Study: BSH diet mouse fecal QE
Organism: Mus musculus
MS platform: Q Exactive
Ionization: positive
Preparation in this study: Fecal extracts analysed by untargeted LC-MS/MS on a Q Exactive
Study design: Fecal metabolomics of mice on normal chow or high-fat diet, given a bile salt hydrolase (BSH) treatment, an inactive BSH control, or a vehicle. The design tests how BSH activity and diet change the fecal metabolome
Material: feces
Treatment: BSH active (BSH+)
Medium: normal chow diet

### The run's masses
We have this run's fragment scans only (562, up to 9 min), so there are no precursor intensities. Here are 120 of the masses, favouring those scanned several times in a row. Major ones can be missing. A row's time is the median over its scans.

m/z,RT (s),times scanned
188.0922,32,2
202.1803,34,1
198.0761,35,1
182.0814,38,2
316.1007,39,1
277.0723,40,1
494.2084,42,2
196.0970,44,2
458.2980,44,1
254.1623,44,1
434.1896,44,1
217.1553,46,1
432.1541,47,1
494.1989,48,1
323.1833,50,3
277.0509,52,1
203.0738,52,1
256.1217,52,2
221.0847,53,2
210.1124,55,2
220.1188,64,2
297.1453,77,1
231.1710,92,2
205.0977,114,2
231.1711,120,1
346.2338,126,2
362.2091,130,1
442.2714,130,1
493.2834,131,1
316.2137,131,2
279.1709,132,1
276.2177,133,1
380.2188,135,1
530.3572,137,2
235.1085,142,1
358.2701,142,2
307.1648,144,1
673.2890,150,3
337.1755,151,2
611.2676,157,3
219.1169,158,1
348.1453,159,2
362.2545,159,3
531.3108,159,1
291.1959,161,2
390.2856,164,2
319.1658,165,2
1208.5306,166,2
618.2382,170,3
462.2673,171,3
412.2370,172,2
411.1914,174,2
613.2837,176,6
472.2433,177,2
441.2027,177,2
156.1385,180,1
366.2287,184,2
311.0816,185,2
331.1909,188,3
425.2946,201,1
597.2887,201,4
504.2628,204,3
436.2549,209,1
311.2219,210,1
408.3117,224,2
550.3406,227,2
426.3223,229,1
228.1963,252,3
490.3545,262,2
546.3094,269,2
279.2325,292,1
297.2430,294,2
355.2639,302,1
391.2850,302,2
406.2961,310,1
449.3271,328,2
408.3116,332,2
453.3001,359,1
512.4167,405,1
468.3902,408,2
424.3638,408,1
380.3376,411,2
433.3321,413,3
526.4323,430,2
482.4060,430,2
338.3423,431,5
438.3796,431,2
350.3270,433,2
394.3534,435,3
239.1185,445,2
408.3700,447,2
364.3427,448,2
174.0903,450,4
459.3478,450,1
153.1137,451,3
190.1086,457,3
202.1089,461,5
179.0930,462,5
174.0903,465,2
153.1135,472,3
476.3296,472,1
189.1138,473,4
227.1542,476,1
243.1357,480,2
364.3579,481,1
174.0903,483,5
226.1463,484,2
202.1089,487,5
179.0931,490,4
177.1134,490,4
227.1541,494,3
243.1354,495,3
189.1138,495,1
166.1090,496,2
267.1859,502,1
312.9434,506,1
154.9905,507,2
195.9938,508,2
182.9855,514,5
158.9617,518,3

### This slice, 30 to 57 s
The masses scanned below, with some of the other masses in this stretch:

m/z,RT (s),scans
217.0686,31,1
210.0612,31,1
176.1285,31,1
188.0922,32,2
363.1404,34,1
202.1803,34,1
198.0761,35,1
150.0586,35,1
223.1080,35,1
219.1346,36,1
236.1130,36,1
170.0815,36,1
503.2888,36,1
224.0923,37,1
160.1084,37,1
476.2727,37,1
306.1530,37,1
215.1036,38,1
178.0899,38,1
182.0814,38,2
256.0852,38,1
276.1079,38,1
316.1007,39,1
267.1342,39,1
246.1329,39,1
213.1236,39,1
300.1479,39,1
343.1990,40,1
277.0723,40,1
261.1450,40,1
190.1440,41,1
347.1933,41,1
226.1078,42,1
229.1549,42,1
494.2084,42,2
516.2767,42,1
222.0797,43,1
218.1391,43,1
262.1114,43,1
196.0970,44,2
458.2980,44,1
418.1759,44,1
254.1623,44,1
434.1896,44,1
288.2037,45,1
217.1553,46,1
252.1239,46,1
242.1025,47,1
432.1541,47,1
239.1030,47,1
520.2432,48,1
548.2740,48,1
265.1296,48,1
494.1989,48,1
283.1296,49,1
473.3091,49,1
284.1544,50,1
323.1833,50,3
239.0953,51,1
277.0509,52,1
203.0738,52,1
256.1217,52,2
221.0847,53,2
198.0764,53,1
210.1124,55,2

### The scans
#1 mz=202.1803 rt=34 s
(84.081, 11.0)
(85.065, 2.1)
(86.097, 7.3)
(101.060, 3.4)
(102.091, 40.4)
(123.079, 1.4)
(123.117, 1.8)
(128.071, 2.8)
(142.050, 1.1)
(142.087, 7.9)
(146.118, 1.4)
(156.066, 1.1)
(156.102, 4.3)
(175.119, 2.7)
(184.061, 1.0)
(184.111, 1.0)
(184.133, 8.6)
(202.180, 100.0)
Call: Tentatively 4-Hydroxy-1-(2-hydroxyethyl)-2,2,6,6-tetramethylpiperidine, CC1(C)CC(O)CC(C)(C)N1CCO (C11H23NO2, [M+H]+). Likely class: Piperidines.
Structure candidates for C11H23NO2 [M+H]+, most likely first:
  4-Hydroxy-1-(2-hydroxyethyl)-2,2,6,6-tetramethylpiperidine, CC1(C)CC(O)CC(C)(C)N1CCO 0.53
  2,2-diethyl-1-hydroxy-6,6-dimethylpiperidin-4-ol, CCC1(CC)CC(O)CC(C)(C)N1O 0.04
  1-(2-hydroxyethyl)-2,2,5,6-tetramethylpiperidin-4-ol, CC1C(O)CC(C)(C)N(CCO)C1C 0.04
  1-(1-hydroxyethyl)-2,2,6,6-tetramethylpiperidin-4-ol, CC(O)N1C(C)(C)CC(O)CC1(C)C 0.03
  1-hydroxy-2,2,6-trimethyl-6-propylpiperidin-4-ol, CCCC1(C)CC(O)CC(C)(C)N1O 0.03
  none of these 0.33

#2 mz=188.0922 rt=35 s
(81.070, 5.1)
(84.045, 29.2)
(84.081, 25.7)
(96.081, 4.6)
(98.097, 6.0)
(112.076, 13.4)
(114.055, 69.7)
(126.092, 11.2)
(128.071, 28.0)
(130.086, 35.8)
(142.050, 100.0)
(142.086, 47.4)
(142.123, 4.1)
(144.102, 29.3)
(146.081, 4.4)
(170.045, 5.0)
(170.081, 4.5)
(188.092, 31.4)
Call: Neutral losses: CO2 to 144.102, CH2O2 to 142.086, C2H6O to 142.050, C2H4O2 to 128.071. Likely formula C8H13NO4 ([M+H]+, ion C8H14NO4+).

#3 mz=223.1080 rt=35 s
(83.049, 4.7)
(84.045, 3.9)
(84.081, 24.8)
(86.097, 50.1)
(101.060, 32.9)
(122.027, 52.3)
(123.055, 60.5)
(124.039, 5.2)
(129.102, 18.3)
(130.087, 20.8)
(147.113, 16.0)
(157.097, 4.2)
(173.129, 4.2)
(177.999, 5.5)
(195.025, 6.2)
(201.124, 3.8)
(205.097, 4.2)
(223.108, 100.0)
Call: Assigned ions: 123.055 C6H7N2O+, 101.060 C5H9O2+, 86.097 C5H12N+. Likely formula C11H15N2O3 ([M]+, ion C11H15N2O3+).
Structure candidates for C11H15N2O3 [M]+, most likely first:
  5-(3-carbamoylpyridin-1-ium-1-yl)pentanoic acid, NC(=O)c1ccc[n+](CCCCC(=O)O)c1 0.50
  1-[5-(hydroxymethyl)oxolan-2-yl]pyridin-1-ium-3-carboxamide, NC(=O)c1ccc[n+](C2CCC(CO)O2)c1 0.04
  none of these 0.46

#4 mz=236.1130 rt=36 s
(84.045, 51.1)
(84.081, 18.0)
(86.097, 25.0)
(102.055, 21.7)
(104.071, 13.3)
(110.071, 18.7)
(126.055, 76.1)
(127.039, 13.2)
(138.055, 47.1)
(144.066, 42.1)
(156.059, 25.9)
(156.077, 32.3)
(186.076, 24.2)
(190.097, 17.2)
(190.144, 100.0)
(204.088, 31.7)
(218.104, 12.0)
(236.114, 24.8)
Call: Neutral losses: CH4O to 204.088, C5H8O4 to 104.071. Peaks explained: 204.088 C8H14NO5+, 144.066 C6H10NO3+, 138.055 C7H8NO2+, 126.055 C6H8NO2+, 86.097 C5H12N+, 84.045 C4H6NO+. Tentative composition C9H18NO6+.

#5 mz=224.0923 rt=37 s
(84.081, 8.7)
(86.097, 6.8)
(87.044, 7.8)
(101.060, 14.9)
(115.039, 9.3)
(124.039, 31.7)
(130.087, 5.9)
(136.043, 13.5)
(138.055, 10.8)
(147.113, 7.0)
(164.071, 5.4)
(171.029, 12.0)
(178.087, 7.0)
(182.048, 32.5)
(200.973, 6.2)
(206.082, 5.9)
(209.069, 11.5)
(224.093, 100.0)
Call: Neutral losses: H2O to 206.082, CH2O2 to 178.087, C2H4O2 to 164.071. Ion formula C11H14NO4+; adduct and structure open.

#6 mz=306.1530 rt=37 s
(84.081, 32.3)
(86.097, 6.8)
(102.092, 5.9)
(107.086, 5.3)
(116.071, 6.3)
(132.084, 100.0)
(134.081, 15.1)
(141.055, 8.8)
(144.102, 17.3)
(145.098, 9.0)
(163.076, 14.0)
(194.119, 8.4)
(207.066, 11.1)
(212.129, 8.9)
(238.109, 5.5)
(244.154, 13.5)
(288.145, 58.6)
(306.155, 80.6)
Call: Small ions: 144.102 C7H14NO2+, 134.081 C5H12NO3+, 116.071 C5H10NO2+, 86.097 C5H12N+, 84.081 C5H10N+.

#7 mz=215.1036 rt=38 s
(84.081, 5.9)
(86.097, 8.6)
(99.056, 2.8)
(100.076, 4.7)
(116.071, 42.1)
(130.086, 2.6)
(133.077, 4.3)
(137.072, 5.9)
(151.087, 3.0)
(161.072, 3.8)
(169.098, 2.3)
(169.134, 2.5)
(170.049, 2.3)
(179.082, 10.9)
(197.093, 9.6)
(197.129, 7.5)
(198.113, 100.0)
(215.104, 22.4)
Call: Neutral losses: 2 H2O to 179.082. Tentative composition C9H15N2O4+.

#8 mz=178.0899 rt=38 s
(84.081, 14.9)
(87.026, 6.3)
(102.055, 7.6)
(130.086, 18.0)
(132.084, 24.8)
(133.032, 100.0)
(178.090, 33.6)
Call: Peaks explained: 133.032 C5H9O2S+, 132.084 C6H14NS+, 130.086 C6H12NO2+, 102.055 C4H8NO2+, 87.026 C4H7S+, 84.081 C5H10N+. Ion formula C7H16NO2S+; adduct and structure open. Likely class: Carboxylic acids and derivatives.

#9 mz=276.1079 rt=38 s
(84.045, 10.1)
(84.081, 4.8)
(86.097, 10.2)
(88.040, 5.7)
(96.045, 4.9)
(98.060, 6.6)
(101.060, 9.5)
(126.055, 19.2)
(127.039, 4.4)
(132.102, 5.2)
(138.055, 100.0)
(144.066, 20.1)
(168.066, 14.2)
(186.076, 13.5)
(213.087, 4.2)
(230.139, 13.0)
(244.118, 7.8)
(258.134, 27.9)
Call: Neutral losses: C5H8O4 to 144.066. Tentatively N-Acetylmuramic Acid, CC(=O)NC1C(O)OC(CO)C(O)C1OC(C)C(=O)O (C11H19NO8, [M+H-H2O]+). Likely class: Organooxygen compounds.
Structure candidates, most likely first:
  N-Acetylmuramic Acid, CC(=O)NC1C(O)OC(CO)C(O)C1OC(C)C(=O)O as [M+H-H2O]+ 0.67
  CC(O)=NC1C2OCC(O2)C(O)C1OC(C)C(=O)O as [M+H]+ 0.17
  none of these 0.16

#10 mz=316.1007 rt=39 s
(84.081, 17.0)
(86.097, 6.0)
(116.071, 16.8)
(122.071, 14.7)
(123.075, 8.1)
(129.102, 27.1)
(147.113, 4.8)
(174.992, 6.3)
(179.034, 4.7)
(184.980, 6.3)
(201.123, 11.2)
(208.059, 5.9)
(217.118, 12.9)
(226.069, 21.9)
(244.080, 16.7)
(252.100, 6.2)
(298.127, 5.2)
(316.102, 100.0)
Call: Peaks explained: 226.069 C8H13NNaO5+, 84.081 C5H10N+. Tentative composition C11H19NNaO8+.

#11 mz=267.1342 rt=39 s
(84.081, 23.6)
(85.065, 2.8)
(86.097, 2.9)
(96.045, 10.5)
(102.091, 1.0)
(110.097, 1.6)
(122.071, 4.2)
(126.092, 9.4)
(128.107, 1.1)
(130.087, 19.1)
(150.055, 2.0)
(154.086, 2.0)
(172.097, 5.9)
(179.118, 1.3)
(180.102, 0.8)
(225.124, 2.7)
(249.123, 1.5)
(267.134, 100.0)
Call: Assigned ions: 130.087 C6H12NO2+, 96.045 C5H6NO+, 84.081 C5H10N+. Likely formula C13H18N2O4 ([M+H]+, ion C13H19N2O4+). Likely class: Carboxylic acids and derivatives.
Structure candidates for C13H18N2O4 [M+H]+, most likely first:
  CC(=O)NC(CCCCn1ccc(=O)cc1)C(=O)O (in silico) 0.12
  CC(=O)NC(CCCC[n+]1cccc(O)c1)C(=O)[O-] (in silico) 0.03
  none of these 0.85

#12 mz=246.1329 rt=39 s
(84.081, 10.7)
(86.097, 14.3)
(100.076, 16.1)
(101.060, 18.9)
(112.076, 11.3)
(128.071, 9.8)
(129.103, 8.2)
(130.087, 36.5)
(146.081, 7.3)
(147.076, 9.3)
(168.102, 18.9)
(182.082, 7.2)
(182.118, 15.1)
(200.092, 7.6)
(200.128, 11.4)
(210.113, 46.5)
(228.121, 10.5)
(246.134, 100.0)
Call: Ion formula C11H20NO5+; adduct and structure open.

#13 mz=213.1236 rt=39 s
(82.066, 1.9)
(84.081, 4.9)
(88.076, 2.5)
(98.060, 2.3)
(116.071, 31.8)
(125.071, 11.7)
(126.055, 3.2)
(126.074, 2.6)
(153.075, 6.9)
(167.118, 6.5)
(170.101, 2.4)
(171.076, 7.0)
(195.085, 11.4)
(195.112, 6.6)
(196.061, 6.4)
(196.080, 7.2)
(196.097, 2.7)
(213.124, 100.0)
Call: Assigned ions: 125.071 C6H9N2O+, 116.071 C5H10NO2+. Likely formula C10H16N2O3 ([M+H]+, ion C10H17N2O3+).
Structure candidates for C10H16N2O3 [M+H]+, most likely first:
  Pro-Pro, O=C(O)C1CCCN1C(=O)C1CCCN1 0.17
  1-(2-aminopent-4-enoyl)pyrrolidine-2-carboxylic acid, C=CCC(N)C(=O)N1CCCC1C(=O)O 0.05
  none of these 0.78

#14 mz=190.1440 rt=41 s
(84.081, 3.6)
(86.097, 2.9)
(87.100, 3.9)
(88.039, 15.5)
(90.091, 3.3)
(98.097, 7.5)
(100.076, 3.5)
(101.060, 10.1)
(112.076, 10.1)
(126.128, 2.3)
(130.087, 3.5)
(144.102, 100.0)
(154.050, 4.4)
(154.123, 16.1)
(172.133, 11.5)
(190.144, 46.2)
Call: Likely formula C9H19NO3 ([M+H]+, ion C9H20NO3+).

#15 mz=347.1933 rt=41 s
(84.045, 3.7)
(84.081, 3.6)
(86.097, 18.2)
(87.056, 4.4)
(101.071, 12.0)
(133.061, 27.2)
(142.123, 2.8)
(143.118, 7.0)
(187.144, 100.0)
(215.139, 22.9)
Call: Assigned product ions: 215.139 C10H19N2O3+, 187.144 C9H19N2O2+, 133.061 C4H9N2O3+. Likely formula C14H26N4O6 ([M+H]+, ion C14H27N4O6+). Likely class: Polypeptides.
Structure candidates for C14H26N4O6 [M+H]+, most likely first:
  Thr-Leu-Asn, CC(C)CC(NC(=O)C(N)C(C)O)C(=O)NC(CC(N)=O)C(=O)O 0.12
  Thr-Ile-Asn, CCC(C)C(NC(=O)C(N)C(C)O)C(=O)NC(CC(N)=O)C(=O)O 0.03
  none of these 0.85

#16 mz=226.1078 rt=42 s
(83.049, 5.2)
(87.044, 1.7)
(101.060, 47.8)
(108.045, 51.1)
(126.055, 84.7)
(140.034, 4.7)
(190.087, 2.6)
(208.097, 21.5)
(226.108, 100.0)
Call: Likely formula C11H15NO4 ([M+H]+, ion C11H16NO4+).

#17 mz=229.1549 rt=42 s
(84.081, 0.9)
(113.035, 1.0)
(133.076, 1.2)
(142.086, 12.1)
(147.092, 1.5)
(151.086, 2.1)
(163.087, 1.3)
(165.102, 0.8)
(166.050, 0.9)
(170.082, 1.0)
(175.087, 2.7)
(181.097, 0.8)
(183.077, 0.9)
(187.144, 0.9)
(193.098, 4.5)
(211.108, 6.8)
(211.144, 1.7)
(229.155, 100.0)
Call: Fragment formulas: 151.086 C8H11N2O+, 142.086 C7H12NO2+. Ion formula C11H21N2O3+; adduct and structure open. Likely class: Carboxylic acids and derivatives.

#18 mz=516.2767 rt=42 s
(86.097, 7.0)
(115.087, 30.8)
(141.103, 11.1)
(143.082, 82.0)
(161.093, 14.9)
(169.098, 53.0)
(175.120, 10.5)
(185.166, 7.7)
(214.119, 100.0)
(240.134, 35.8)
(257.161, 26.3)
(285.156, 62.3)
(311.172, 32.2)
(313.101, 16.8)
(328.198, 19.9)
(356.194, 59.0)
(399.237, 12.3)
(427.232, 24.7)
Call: Small ions: 169.098 C8H13N2O2+, 161.093 C6H13N2O3+, 143.082 C6H11N2O2+, 141.103 C7H13N2O+, 115.087 C5H11N2O+.

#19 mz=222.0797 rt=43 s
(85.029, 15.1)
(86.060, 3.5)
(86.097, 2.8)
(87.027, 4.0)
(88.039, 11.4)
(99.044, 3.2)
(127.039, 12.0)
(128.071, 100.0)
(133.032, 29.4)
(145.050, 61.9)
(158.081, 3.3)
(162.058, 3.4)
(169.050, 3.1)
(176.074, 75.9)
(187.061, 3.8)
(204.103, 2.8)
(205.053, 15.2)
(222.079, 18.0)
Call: Ion C8H16NO4S+; neutral C8H15NO4S, RDBE 2; structure open.

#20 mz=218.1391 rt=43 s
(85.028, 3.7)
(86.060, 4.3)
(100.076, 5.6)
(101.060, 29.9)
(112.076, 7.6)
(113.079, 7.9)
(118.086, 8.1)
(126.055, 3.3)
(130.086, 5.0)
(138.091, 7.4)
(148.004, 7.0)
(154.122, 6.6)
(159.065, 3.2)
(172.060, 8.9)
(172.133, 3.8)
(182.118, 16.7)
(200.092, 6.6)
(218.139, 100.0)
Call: Peaks explained: 182.118 C10H16NO2+, 118.086 C5H12NO2+, 112.076 C6H10NO+, 101.060 C5H9O2+. Ion formula C10H20NO4+; adduct and structure open.

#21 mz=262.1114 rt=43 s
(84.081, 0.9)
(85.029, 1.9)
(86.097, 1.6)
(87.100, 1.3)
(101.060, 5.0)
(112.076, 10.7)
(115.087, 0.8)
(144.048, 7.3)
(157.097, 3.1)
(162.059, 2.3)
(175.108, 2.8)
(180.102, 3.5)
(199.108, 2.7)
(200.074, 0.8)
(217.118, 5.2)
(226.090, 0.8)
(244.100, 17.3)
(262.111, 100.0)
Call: Neutral losses: H2O to 244.100. Tentative composition C11H20NO4S+.

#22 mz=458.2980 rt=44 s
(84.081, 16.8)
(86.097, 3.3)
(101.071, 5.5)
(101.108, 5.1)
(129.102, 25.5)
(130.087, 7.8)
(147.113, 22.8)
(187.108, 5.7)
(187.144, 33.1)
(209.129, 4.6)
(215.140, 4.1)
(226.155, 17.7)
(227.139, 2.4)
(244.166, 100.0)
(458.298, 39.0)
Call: Ion formula C21H40N5O6+; adduct and structure open. Likely class: Polypeptides.

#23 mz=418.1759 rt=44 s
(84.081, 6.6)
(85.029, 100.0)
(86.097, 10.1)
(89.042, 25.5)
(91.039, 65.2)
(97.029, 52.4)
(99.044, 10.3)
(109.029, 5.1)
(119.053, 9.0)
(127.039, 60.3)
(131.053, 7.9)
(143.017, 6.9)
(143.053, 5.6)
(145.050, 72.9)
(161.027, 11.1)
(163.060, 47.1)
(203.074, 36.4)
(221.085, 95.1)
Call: Likely formula C15H28O10S ([M+NH4]+, ion C15H32NO10S+). Likely class: Organooxygen compounds.
Structure candidates for C15H28O10S [M+NH4]+, most likely first:
  CC(C)SC1OC(CO)C(O)C(O)C1OC1OC(CO)C(O)C(O)C1O 0.10
  CC(C)SC1OC(CO)C(OC2OC(CO)C(O)C(O)C2O)C(O)C1O (in silico) 0.04
  none of these 0.86

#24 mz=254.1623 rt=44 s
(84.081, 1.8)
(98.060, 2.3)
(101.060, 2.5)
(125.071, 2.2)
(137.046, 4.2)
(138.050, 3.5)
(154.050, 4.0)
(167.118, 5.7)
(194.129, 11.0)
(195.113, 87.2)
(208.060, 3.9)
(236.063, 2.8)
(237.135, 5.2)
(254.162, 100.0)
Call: Tentatively Verpacamide A, NC(N)=NCCCC1NC(=O)C2CCCN2C1=O or a related isomer (C11H19N5O2, [M+H]+). Likely class: Carboxylic acids and derivatives.

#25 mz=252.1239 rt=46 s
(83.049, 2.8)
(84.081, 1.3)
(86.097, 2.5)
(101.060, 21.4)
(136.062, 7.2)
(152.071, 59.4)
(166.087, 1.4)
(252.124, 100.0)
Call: Tentative composition C13H18NO4+.

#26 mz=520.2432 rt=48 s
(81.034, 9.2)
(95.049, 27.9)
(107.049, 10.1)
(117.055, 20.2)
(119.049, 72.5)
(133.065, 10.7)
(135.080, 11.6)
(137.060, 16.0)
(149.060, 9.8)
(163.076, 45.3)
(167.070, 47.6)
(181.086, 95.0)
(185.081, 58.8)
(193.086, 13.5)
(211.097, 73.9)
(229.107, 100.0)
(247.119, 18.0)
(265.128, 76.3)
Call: Small ions: 137.060 C8H9O2+, 135.080 C9H11O+, 117.055 C5H9O3+, 107.049 C7H7O+, 95.049 C6H7O+. Formula candidates: C20H42NO12S+ 0.09.

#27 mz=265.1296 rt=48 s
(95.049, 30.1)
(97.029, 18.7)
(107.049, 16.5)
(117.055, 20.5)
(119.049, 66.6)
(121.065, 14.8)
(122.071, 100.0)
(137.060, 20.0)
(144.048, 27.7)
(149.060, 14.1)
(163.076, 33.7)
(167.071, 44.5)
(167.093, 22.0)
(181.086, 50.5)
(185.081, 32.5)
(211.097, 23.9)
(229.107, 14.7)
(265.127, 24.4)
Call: Neutral losses: 3 H2O to 211.097. Small ions: 122.071 C6H8N3+, 121.065 C8H9O+, 117.055 C5H9O3+, 107.049 C7H7O+, 95.049 C6H7O+.

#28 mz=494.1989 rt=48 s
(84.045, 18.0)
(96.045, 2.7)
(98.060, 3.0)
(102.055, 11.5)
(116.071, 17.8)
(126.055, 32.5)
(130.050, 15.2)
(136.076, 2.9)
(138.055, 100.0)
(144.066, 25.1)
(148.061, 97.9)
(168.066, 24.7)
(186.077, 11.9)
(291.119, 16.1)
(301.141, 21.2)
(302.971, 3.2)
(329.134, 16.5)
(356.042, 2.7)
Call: Neutral losses: C8H13NO5 to 291.119. Tentatively CC(=O)NC1C(O)OC(CO)C(O)C1OC(C)C(=O)NC(C)C(=O)NC(CCC(=O)O)C(=O)O or a related isomer (C19H31N3O12, [M+H]+).

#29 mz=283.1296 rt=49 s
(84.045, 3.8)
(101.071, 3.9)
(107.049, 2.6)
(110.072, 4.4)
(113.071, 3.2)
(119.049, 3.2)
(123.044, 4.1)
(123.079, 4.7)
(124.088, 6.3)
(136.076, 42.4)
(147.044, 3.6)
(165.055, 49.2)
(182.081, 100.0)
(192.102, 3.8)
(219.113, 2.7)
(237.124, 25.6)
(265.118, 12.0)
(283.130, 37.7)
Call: Neutral losses: H2O to 265.118, CH2O2 to 237.124. Tentatively Thr-Tyr, CC(O)C(N)C(=O)NC(Cc1ccc(O)cc1)C(=O)O or a related isomer (C13H18N2O5, [M+H]+). Likely class: Carboxylic acids and derivatives.

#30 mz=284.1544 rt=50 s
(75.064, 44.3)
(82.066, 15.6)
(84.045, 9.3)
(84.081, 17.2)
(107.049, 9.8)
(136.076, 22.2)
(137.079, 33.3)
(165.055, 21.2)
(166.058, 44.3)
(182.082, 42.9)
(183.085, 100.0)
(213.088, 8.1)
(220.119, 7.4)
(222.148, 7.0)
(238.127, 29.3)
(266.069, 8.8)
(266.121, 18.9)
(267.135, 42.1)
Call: Small ions: 136.076 C8H10NO+, 84.081 C5H10N+, 84.045 C4H6NO+, 82.066 C5H8N+.

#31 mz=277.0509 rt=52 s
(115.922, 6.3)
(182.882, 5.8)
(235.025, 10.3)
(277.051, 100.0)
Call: Ion formula C9H18KO5S+; adduct and structure open. This ion alone may not settle the call.

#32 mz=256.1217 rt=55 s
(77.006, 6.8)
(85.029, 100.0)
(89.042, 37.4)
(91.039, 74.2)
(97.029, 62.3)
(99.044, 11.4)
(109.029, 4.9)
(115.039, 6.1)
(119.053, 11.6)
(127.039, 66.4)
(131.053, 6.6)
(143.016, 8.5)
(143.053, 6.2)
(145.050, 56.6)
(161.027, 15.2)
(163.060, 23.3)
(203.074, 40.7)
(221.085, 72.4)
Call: Neutral losses: H2O + NH3 to 221.085. Tentatively IPTG, CC(C)SC1OC(CO)C(O)C(O)C1O (C9H18O5S, [M+NH4]+).
Structure candidates for C9H18O5S [M+NH4]+, most likely first:
  IPTG, CC(C)SC1OC(CO)C(O)C(O)C1O 0.59
  2-(hydroxymethyl)-6-propylsulfanyloxane-3,4,5-triol, CCCSC1OC(CO)C(O)C(O)C1O 0.11
  CC(C)SC1OC(C(O)CO)C(O)C1O 0.04
  CCCSC1OC(C(O)CO)C(O)C1O 0.03
  none of these 0.23

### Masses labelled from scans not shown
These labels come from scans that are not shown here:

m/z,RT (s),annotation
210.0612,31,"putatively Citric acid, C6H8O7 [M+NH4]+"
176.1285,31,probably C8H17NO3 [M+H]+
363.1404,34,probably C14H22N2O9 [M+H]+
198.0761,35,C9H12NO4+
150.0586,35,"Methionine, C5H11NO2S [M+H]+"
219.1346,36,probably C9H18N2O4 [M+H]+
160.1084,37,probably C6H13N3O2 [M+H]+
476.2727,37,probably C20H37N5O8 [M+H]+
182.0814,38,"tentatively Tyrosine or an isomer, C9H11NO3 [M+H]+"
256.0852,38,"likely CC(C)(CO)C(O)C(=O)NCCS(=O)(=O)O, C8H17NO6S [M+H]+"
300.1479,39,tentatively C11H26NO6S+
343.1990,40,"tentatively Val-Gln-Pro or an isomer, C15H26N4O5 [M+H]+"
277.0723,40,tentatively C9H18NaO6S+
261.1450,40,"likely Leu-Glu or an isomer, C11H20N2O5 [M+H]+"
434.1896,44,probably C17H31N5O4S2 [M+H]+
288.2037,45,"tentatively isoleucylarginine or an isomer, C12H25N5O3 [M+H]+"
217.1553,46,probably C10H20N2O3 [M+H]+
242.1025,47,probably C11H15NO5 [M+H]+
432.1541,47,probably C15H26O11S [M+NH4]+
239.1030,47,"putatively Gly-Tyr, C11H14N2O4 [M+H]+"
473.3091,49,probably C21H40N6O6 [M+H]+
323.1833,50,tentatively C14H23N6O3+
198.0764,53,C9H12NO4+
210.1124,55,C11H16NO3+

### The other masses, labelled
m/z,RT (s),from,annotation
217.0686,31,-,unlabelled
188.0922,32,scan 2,probably C8H13NO4 [M+H]+
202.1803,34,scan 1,"tentatively 4-Hydroxy-1-(2-hydroxyethyl)-2,2,6,6-tetramethylpiperidine, C11H23NO2 [M+H]+, usually a lab contaminant"
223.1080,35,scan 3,probably C11H15N2O3 [M]+
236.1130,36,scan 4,tentatively C9H18NO6+
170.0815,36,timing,probably [M+H-H2O]+ of the molecule that gives 188.0922 (C8H13NO4)
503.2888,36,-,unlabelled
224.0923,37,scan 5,probably C11H14NO4+
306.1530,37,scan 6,unlabelled
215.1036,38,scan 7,tentatively C9H15N2O4+
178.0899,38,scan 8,C7H16NO2S+
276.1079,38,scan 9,"tentatively N-Acetylmuramic Acid, C11H19NO8 [M+H-H2O]+"
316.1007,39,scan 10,tentatively C11H19NNaO8+
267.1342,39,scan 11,probably C13H18N2O4 [M+H]+
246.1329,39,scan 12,C11H20NO5+
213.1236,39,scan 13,probably C10H16N2O3 [M+H]+
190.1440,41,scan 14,probably C9H19NO3 [M+H]+
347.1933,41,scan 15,probably C14H26N4O6 [M+H]+
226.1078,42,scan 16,probably C11H15NO4 [M+H]+
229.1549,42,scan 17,C11H21N2O3+
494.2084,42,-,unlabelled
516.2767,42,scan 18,unlabelled
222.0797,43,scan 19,C8H16NO4S+
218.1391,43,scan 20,C10H20NO4+
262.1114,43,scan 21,tentatively C11H20NO4S+
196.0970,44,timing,probably [M+H-NH3]+ of the molecule that gives 213.1236 (C10H16N2O3)
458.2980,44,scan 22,C21H40N5O6+
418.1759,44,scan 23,probably C15H28O10S [M+NH4]+
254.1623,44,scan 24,"tentatively Verpacamide A or an isomer, C11H19N5O2 [M+H]+"
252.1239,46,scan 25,tentatively C13H18NO4+
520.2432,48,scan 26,unlabelled
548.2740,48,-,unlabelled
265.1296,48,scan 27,unlabelled
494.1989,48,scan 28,"tentatively CC(=O)NC1C(O)OC(CO)C(O)C1OC(C)C(=O)NC(C)C(=O)NC(CCC(=O)O)C(=O)O or an isomer, C19H31N3O12 [M+H]+"
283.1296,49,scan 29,"tentatively Thr-Tyr or an isomer, C13H18N2O5 [M+H]+"
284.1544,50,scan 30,unlabelled
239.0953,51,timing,"probably [M+H]+ of the molecule that gives 256.1217 (tentatively IPTG), usually a lab contaminant"
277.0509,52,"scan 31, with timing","probably [M+K]+ of the molecule that gives 256.1217 (tentatively IPTG), usually a lab contaminant"
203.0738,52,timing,"probably [M+H-2H2O]+ of the molecule that gives 256.1217 (tentatively IPTG), usually a lab contaminant"
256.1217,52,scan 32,"tentatively IPTG, C9H18O5S [M+NH4]+, usually a lab contaminant"
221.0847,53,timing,"probably [M+H-H2O]+ of the molecule that gives 256.1217 (tentatively IPTG), usually a lab contaminant"

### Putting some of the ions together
- At 32 s, 2 masses probably come from one molecule, C8H13NO4: 188.0922 [M+H]+ and 170.0815 [M+H-H2O]+.
- At 39 s, 2 masses probably come from one molecule, C10H16N2O3: 213.1236 [M+H]+ and 196.0970 [M+H-NH3]+.
- At 52 s, 5 masses probably come from one molecule, tentatively IPTG (C9H18O5S), usually a lab contaminant: 256.1217 [M+NH4]+, 239.0953 [M+H]+, 277.0509 [M+K]+, 221.0847 [M+H-H2O]+ and 203.0738 [M+H-2H2O]+.